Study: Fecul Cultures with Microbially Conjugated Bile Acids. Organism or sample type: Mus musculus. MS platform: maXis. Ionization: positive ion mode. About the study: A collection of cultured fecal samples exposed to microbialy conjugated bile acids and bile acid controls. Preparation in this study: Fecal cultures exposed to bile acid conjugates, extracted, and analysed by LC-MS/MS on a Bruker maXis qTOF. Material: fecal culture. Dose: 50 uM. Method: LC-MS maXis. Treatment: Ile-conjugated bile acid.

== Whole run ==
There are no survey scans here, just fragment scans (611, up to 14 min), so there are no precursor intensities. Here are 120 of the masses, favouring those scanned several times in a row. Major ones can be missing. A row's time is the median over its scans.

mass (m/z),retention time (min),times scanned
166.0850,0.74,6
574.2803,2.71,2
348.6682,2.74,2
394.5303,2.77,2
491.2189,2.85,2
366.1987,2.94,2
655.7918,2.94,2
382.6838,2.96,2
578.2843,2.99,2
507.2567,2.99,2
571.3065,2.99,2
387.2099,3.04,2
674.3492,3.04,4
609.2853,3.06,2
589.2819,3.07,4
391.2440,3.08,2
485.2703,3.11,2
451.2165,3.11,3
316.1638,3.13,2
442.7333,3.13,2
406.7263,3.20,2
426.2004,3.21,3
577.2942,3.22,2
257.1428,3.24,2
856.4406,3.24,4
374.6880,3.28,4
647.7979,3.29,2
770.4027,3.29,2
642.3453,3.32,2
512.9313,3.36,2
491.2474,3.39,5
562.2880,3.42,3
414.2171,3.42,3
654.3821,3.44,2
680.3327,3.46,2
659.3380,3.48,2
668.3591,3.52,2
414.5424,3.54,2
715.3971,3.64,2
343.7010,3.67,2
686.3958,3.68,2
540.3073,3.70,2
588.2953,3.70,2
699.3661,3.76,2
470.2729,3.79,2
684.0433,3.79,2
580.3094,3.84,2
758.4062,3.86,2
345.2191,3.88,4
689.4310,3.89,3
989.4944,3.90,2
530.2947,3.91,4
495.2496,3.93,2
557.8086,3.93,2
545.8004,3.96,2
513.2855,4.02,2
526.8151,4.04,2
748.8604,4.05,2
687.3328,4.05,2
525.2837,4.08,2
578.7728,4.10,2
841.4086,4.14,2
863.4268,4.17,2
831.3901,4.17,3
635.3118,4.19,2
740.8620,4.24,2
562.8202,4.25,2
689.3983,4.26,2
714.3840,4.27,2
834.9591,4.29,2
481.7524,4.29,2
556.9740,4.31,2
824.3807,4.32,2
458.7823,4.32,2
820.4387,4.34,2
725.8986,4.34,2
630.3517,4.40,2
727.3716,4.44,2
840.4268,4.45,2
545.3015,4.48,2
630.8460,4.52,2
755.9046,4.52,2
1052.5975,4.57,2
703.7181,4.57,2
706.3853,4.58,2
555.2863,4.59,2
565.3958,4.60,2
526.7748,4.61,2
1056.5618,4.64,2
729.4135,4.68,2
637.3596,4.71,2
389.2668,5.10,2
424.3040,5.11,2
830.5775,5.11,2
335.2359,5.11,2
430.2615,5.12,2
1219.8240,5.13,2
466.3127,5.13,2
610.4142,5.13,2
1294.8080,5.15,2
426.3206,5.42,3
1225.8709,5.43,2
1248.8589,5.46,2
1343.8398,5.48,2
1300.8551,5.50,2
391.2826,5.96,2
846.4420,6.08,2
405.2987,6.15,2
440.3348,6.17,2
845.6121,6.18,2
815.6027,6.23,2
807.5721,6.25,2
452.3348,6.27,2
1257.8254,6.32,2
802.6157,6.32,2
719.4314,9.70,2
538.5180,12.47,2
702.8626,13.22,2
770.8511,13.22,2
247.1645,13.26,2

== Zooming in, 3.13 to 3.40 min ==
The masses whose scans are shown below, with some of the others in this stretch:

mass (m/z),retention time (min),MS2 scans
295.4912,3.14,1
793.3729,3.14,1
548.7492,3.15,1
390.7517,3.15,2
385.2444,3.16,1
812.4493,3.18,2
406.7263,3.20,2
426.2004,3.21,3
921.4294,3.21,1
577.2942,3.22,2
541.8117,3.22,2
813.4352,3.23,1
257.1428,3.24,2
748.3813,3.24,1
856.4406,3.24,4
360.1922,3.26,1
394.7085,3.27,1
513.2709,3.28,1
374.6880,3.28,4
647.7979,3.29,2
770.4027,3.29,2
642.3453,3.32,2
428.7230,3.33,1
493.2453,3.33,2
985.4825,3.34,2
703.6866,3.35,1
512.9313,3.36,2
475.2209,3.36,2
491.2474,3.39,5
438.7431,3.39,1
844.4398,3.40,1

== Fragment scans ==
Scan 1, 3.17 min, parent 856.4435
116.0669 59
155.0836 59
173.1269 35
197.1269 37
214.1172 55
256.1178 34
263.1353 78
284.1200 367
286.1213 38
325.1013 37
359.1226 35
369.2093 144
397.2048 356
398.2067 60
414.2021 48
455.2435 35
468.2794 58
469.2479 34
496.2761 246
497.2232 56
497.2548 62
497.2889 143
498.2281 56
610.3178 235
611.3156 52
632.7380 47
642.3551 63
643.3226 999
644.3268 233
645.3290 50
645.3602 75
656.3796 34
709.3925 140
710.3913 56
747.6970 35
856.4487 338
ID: C37H62N9O14+; most likely C37H61N9O14 as [M+H]+. No structure assigned. (p = 0.80). Likely class: Carboxylic acids and derivatives.
Peak assignments:
214.1172: C9H16N3O3+
155.0836: C12H11+
Possible structures for C37H61N9O14 [M+H]+ (probability):
CCC(C)C(NC(=O)C(CCC(=O)O)NC(=O)CNC(=O)C1CCCN1C(=O)C(NC(=O)C(N)CC(N)=O)C(C)C)C(=O)NC(C(=O)NC(CCC(=O)O)C(=O)O)C(C)C (in silico) (7%)
CC(C)CC(NC(=O)C(CCC(=O)O)NC(=O)CNC(=O)C1CCCN1C(=O)C(NC(=O)C(N)CC(N)=O)C(C)C)C(=O)NC(C(=O)NC(CCC(=O)O)C(=O)O)C(C)C (in silico) (4%)
none of these (89%)

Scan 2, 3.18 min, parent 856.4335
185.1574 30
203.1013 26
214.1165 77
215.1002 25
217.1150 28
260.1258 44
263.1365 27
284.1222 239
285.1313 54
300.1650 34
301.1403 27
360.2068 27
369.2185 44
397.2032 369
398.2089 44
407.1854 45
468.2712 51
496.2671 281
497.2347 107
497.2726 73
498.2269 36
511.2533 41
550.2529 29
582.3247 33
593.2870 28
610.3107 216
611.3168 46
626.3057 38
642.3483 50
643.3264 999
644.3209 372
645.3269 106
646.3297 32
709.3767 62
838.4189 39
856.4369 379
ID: C37H62N9O14+; most likely C37H61N9O14 as [M+H]+. No structure assigned. (p = 0.82).
Possible structures for C37H61N9O14 [M+H]+ (probability):
CCC(C)C(NC(=O)C(CCC(=O)O)NC(=O)CNC(=O)C1CCCN1C(=O)C(NC(=O)C(N)CC(N)=O)C(C)C)C(=O)NC(C(=O)NC(CCC(=O)O)C(=O)O)C(C)C (in silico) (7%)
CC(C)CC(NC(=O)C(CCC(=O)O)NC(=O)CNC(=O)C1CCCN1C(=O)C(NC(=O)C(N)CC(N)=O)C(C)C)C(=O)NC(C(=O)NC(CCC(=O)O)C(=O)O)C(C)C (in silico) (4%)
none of these (89%)

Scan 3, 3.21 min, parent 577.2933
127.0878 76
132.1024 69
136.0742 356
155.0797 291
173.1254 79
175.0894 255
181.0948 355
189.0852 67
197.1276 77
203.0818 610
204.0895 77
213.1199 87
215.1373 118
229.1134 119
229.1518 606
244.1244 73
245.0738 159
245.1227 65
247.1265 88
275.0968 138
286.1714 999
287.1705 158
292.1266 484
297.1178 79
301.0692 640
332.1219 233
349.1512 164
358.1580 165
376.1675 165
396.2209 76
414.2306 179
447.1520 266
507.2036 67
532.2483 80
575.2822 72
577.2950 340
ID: C27H41N6O8+; most likely C27H40N6O8 as [M+H]+. No structure assigned. (p = 0.87). Likely class: Polypeptides.
Peak assignments:
577.2950: C27H41N6O8+ (precursor)
447.1520: C20H23N4O8+
414.2306: C18H32N5O6+
376.1675: C15H26N3O8+
349.1512: C16H21N4O5+
332.1219: C16H18N3O5+
292.1266: C14H18N3O4+
275.0968: C9H15N4O6+
245.1227: C9H17N4O4+
244.1244: C5H18N5O6+
229.1518: C11H21N2O3+
229.1134: C5H17N4O6+
215.1373: C10H19N2O3+
197.1276: C10H17N2O2+
181.0948: C9H13N2O2+
155.0797: C7H11N2O2+
136.0742: C8H10NO+
132.1024: C6H14NO2+
Possible structures for C27H40N6O8 [M+H]+ (probability):
CC(C)CC(NC(=O)C1CCCN1C(=O)CNC(=O)C(CCC(N)=O)NC(=O)C(N)Cc1ccc(O)cc1)C(=O)O (in silico) (8%)
CCC(C)C(NC(=O)C1CCCN1C(=O)CNC(=O)C(CCC(N)=O)NC(=O)C(N)Cc1ccc(O)cc1)C(=O)O (in silico) (3%)
none of these (89%)

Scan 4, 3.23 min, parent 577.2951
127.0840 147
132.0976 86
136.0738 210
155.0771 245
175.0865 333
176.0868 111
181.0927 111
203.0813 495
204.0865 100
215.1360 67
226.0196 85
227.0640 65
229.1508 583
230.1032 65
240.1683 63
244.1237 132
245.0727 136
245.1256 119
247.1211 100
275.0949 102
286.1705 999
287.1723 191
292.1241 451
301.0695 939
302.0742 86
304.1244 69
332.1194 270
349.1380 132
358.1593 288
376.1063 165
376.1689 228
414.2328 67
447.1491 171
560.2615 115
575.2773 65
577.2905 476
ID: C27H41N6O8+; most likely C27H40N6O8 as [M+H]+. No structure assigned. (p = 0.87).
Peak assignments:
577.2905: C27H41N6O8+ (precursor)
560.2615: C27H38N5O8+ (NH3 lost)
447.1491: C20H23N4O8+
349.1380: C17H21N2O6+
286.1705: C8H24N5O6+
247.1211: C17H15N2+
245.1256: C14H17N2O2+
244.1237: C5H18N5O6+
240.1683: C12H22N3O2+
226.0196: C6H4N5O5+
203.0813: C11H11N2O2+
181.0927: C4H13N4O4+
175.0865: C10H11N2O+
136.0738: C8H10NO+
Possible structures for C27H40N6O8 [M+H]+ (probability):
CC(C)CC(NC(=O)C1CCCN1C(=O)CNC(=O)C(CCC(N)=O)NC(=O)C(N)Cc1ccc(O)cc1)C(=O)O (in silico) (8%)
CCC(C)C(NC(=O)C1CCCN1C(=O)CNC(=O)C(CCC(N)=O)NC(=O)C(N)Cc1ccc(O)cc1)C(=O)O (in silico) (3%)
none of these (89%)

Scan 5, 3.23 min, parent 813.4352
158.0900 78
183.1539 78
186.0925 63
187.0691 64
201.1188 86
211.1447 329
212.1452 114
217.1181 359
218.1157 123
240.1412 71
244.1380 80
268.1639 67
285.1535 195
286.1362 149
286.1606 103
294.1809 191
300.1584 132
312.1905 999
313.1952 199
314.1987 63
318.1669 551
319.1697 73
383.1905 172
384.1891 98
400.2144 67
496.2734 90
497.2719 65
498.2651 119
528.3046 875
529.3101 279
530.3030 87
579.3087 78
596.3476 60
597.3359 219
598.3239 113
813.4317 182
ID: C36H61N8O13+; most likely C36H60N8O13 as [M+H]+. No structure assigned. This scan alone may not settle the call. (p = 0.72).
Peak assignments:
813.4317: C36H61N8O13+ (precursor)
268.1639: C13H22N3O3+
244.1380: C9H18N5O3+
218.1157: C13H16NO2+

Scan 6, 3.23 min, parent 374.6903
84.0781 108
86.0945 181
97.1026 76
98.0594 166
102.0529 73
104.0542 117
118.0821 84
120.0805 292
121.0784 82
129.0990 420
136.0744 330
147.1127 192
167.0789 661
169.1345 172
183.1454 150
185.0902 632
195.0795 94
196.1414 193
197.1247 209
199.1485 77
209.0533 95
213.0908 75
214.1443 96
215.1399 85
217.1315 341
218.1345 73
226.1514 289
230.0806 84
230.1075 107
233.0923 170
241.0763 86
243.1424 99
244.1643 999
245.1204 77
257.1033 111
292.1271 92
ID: Fragments with one fitting formula: 102.0529 C4H8NO2+, 86.0945 C5H12N+.

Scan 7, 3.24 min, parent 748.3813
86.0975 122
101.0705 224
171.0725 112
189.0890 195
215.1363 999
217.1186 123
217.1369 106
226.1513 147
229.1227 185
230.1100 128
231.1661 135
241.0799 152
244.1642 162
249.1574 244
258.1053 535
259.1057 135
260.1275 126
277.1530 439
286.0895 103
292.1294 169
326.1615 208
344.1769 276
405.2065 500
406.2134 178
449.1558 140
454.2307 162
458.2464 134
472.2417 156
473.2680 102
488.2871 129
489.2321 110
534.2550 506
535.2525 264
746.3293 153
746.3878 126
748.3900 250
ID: Fragments with one fitting formula: 101.0705 C4H9N2O+, 86.0975 C5H12N+.

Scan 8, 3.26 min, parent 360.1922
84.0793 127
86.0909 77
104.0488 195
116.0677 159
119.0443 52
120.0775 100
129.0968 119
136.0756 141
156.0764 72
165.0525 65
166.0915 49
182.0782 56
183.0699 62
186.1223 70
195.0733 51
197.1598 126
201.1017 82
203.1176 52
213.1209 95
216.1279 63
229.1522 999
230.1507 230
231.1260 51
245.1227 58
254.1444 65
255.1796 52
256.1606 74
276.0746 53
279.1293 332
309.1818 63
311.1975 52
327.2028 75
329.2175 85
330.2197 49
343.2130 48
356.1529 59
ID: C16H30N3O4S+; most likely C16H29N3O4S as [M+H]+. No structure assigned. This scan alone may not settle the call. (p = 0.84).
Peak assignments:
311.1975: C16H27N2O4+ (H3NS lost)
256.1606: C12H22N3O3+
229.1522: C11H21N2O3+
213.1209: C10H17N2O3+
203.1176: C9H19N2OS+
195.0733: C9H11N2O3+
186.1223: C8H16N3O2+
182.0782: C9H12NO3+
165.0525: C9H9O3+
156.0764: C6H10N3O2+
136.0756: C8H10NO+
119.0443: C3H7N2O3+
104.0488: C7H6N+
84.0793: C5H10N+
Possible structures for C16H29N3O4S [M+H]+ (probability):
Met-Pro-Ile, CCC(C)C(NC(=O)C1CCCN1C(=O)C(N)CCSC)C(=O)O (21%)
Met-Pro-Leu, CSCCC(N)C(=O)N1CCCC1C(=O)NC(CC(C)C)C(=O)O (17%)
none of these (62%)

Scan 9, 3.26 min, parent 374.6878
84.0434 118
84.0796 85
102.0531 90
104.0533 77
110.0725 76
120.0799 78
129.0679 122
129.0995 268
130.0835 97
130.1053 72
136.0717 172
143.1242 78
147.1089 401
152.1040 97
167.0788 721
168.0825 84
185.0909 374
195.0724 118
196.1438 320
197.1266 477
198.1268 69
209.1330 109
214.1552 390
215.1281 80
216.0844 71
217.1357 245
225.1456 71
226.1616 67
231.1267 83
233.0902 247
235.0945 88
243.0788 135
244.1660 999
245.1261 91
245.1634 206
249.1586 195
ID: Fragments with one fitting formula: 102.0531 C4H8NO2+, 84.0796 C5H10N+.

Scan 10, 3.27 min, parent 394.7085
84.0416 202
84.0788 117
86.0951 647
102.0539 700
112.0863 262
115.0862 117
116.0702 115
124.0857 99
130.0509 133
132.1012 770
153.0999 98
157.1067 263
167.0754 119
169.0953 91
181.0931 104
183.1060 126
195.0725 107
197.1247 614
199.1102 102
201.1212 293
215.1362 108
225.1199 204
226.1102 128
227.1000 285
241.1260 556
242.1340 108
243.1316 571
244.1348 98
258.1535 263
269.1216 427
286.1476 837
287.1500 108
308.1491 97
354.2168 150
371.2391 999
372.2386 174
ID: Fragments with one fitting formula: 116.0702 C5H10NO2+, 115.0862 C5H11N2O+, 102.0539 C4H8NO2+, 86.0951 C5H12N+, 84.0788 C5H10N+.

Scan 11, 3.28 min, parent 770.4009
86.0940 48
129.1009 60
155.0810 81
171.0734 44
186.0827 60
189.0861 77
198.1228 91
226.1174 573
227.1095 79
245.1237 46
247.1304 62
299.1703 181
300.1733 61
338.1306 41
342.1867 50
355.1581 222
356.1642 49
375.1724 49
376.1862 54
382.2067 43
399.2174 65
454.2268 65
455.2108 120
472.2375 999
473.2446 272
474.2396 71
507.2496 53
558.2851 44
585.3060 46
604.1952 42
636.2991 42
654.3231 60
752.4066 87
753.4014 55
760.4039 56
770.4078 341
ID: Tentative composition C33H56N9O12+. (p = 0.65).
Peak assignments:
226.1174: C10H16N3O3+
198.1228: C9H16N3O2+
155.0810: C7H11N2O2+
129.1009: C6H13N2O+
86.0940: C5H12N+

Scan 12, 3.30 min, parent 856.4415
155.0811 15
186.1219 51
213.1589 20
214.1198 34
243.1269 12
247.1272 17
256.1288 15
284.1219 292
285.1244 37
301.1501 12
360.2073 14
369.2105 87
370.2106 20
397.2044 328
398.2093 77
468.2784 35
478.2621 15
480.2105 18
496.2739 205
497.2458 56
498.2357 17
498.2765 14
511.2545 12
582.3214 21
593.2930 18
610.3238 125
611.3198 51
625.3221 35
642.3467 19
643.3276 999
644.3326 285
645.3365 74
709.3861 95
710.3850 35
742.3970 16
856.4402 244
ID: C37H62N9O14+; most likely C37H61N9O14 as [M+H]+. No structure assigned. (p = 0.78). Likely class: Carboxylic acids and derivatives. This scan alone may not settle the call.
Peak assignments:
856.4402: C37H62N9O14+ (precursor)
186.1219: C8H16N3O2+

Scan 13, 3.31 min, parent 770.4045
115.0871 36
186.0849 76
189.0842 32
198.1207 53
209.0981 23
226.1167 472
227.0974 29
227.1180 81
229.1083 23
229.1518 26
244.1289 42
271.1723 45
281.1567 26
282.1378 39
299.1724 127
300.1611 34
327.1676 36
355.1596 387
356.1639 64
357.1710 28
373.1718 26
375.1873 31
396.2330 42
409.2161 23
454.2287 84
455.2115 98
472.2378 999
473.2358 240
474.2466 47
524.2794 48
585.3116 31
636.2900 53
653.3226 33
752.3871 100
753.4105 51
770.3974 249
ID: Tentative composition C33H56N9O12+. (p = 0.65).
Peak assignments:
770.3974: C33H56N9O12+ (precursor)
752.3871: C33H54N9O11+ (H2O lost)

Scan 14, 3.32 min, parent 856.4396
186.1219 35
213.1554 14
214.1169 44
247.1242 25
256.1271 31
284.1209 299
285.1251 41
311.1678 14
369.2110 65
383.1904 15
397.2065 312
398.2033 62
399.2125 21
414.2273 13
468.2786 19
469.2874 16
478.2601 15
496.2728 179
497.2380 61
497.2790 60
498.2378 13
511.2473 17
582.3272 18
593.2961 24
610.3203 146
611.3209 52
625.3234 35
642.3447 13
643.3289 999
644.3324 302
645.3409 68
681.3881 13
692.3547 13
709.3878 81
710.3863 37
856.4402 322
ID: C37H62N9O14+; most likely C37H61N9O14 as [M+H]+. No structure assigned. (p = 0.85). Likely class: Carboxylic acids and derivatives.
Peak assignments:
856.4402: C37H62N9O14+ (precursor)
214.1169: C9H16N3O3+
Possible structures for C37H61N9O14 [M+H]+ (probability):
CCC(C)C(NC(=O)C(CCC(=O)O)NC(=O)CNC(=O)C1CCCN1C(=O)C(NC(=O)C(N)CC(N)=O)C(C)C)C(=O)NC(C(=O)NC(CCC(=O)O)C(=O)O)C(C)C (in silico) (7%)
CC(C)CC(NC(=O)C(CCC(=O)O)NC(=O)CNC(=O)C1CCCN1C(=O)C(NC(=O)C(N)CC(N)=O)C(C)C)C(=O)NC(C(=O)NC(CCC(=O)O)C(=O)O)C(C)C (in silico) (4%)
none of these (89%)

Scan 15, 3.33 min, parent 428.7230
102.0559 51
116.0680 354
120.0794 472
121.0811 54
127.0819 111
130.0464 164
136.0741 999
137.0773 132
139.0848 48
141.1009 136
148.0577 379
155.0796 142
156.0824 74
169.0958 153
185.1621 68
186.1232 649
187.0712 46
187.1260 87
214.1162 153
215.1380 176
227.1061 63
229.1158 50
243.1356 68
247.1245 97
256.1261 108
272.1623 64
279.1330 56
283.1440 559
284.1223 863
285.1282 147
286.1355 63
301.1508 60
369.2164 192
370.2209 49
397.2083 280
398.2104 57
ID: Fragments with one fitting formula: 116.0680 C5H10NO2+, 102.0559 C4H8NO2+.

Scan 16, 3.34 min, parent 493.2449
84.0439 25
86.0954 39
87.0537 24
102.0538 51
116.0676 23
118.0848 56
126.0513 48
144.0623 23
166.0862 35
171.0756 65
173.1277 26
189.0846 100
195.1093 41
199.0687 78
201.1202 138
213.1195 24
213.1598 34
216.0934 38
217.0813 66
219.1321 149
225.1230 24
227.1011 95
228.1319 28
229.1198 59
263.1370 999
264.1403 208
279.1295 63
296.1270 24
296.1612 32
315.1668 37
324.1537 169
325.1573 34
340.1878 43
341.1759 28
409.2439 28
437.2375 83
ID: Fragments with one fitting formula: 118.0848 C5H12NO2+, 102.0538 C4H8NO2+.

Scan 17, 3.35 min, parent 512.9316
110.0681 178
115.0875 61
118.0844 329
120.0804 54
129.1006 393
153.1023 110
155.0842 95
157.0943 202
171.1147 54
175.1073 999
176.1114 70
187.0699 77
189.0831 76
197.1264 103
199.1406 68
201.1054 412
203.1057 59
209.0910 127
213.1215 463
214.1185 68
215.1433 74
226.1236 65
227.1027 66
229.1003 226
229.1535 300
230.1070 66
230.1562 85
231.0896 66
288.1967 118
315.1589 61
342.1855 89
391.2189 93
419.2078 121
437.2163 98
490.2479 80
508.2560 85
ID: Fragments with one fitting formula: 120.0804 C8H10N+, 118.0844 C5H12NO2+, 115.0875 C5H11N2O+.

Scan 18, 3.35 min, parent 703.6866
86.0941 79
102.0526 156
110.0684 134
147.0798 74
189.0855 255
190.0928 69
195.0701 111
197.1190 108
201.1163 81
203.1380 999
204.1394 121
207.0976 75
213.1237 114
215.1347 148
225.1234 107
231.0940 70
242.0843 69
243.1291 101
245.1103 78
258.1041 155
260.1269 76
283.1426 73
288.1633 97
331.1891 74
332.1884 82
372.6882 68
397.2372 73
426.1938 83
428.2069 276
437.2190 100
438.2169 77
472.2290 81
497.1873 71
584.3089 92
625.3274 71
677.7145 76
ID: Fragments with one fitting formula: 102.0526 C4H8NO2+, 86.0941 C5H12N+.

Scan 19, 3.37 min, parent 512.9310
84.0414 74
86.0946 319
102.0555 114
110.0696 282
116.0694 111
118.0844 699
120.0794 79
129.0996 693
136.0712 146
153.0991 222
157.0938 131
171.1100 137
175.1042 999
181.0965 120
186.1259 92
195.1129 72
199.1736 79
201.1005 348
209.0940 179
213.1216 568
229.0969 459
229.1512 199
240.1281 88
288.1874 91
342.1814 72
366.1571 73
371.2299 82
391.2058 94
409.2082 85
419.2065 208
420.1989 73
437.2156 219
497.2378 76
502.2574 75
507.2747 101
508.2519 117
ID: Fragments with one fitting formula: 118.0844 C5H12NO2+, 116.0694 C5H10NO2+, 102.0555 C4H8NO2+, 86.0946 C5H12N+.

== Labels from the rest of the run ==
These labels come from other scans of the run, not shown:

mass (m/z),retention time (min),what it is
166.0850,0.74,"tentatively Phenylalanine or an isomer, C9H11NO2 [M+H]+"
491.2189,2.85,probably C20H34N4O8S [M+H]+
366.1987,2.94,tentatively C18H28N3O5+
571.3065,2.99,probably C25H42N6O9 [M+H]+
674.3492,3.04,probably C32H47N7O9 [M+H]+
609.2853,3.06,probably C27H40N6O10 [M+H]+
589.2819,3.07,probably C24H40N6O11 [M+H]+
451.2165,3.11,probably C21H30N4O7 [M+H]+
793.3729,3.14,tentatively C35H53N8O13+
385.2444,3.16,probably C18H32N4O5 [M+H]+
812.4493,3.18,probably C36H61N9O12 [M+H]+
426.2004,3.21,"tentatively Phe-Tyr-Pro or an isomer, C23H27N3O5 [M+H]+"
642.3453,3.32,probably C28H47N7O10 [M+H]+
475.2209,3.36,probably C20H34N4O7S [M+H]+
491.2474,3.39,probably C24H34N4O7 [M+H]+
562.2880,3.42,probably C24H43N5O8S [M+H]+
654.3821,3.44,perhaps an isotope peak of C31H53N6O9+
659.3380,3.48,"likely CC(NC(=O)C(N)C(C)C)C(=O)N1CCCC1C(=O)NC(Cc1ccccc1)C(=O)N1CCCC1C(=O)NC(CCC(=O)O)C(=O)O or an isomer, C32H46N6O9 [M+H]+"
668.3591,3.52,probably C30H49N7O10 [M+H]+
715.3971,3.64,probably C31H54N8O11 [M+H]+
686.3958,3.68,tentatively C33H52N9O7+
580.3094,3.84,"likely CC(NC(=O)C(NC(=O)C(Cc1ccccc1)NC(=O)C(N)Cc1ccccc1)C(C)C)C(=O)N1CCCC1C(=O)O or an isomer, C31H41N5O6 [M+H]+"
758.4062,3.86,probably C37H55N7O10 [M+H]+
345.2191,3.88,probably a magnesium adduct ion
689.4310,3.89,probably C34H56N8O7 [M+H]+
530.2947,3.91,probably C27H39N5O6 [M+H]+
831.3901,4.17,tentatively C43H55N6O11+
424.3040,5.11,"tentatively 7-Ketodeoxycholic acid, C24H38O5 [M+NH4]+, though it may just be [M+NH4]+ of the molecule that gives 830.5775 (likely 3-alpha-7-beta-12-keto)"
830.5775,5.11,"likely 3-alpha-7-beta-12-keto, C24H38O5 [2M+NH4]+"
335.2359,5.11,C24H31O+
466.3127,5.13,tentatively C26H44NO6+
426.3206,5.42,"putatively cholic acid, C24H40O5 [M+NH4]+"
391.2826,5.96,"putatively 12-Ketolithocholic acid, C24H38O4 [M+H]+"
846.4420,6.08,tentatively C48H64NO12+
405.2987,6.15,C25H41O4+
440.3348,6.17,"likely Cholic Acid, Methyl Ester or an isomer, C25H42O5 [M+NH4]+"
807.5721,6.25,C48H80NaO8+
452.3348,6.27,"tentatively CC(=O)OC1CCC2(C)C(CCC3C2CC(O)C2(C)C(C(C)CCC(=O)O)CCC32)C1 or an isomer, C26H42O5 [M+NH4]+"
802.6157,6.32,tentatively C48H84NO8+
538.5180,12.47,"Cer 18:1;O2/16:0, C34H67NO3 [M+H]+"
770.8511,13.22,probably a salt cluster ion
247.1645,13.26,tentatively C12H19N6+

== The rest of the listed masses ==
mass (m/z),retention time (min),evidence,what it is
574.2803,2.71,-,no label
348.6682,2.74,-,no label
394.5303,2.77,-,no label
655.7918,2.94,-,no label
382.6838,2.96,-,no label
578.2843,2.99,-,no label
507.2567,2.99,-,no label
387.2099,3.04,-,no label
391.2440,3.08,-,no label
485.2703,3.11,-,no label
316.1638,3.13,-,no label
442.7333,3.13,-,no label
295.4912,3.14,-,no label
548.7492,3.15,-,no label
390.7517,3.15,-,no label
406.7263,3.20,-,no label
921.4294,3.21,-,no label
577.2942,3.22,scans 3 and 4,probably C27H40N6O8 [M+H]+
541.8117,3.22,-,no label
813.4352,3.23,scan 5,probably C36H60N8O13 [M+H]+
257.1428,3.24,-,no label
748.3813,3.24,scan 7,no label
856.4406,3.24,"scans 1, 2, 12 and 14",probably C37H61N9O14 [M+H]+
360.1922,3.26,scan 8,probably C16H29N3O4S [M+H]+
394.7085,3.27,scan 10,no label
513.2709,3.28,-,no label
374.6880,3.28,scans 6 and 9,no label
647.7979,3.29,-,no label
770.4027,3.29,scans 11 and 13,tentatively C33H56N9O12+
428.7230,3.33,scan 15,no label
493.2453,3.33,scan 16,no label
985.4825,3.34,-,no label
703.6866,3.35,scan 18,no label
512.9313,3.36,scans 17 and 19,no label
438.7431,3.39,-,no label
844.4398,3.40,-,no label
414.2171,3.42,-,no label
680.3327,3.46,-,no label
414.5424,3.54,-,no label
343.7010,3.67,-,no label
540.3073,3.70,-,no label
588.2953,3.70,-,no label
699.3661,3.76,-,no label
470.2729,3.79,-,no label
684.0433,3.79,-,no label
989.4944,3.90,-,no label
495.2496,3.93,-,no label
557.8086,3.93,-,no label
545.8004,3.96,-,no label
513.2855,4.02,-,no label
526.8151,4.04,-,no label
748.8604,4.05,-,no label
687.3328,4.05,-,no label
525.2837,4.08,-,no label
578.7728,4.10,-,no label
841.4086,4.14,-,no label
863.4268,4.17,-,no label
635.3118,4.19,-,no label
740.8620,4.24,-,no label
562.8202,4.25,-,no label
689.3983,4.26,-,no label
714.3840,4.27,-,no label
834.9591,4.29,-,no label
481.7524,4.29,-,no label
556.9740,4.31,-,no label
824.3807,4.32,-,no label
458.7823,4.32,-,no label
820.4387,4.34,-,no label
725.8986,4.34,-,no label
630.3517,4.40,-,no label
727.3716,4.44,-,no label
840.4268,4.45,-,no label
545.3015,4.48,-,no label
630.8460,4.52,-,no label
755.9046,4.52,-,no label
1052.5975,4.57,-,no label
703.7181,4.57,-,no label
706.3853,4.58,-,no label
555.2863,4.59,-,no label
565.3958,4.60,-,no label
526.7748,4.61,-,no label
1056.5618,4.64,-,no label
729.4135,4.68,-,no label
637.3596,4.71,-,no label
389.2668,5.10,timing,probably [M+H-H2O]+ of the molecule that gives 830.5775 (likely 3-alpha-7-beta-12-keto)
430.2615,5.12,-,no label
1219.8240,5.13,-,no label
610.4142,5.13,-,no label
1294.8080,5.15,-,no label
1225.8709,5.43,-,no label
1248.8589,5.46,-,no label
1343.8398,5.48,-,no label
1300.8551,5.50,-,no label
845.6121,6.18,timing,"probably [2M+H]+ of the molecule that gives 440.3348 (likely Cholic Acid, Methyl Ester or an isomer)"
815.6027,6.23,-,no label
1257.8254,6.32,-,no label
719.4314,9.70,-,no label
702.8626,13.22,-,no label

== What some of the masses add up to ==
- At 5.11 min, 2 masses probably come from one molecule, likely 3-alpha-7-beta-12-keto (C24H38O5): 830.5775 [2M+NH4]+ and 389.2668 [M+H-H2O]+.
- At 6.17 min, 2 masses probably come from one molecule, likely Cholic Acid, Methyl Ester or an isomer (C25H42O5): 440.3348 [M+NH4]+ and 845.6121 [2M+H]+.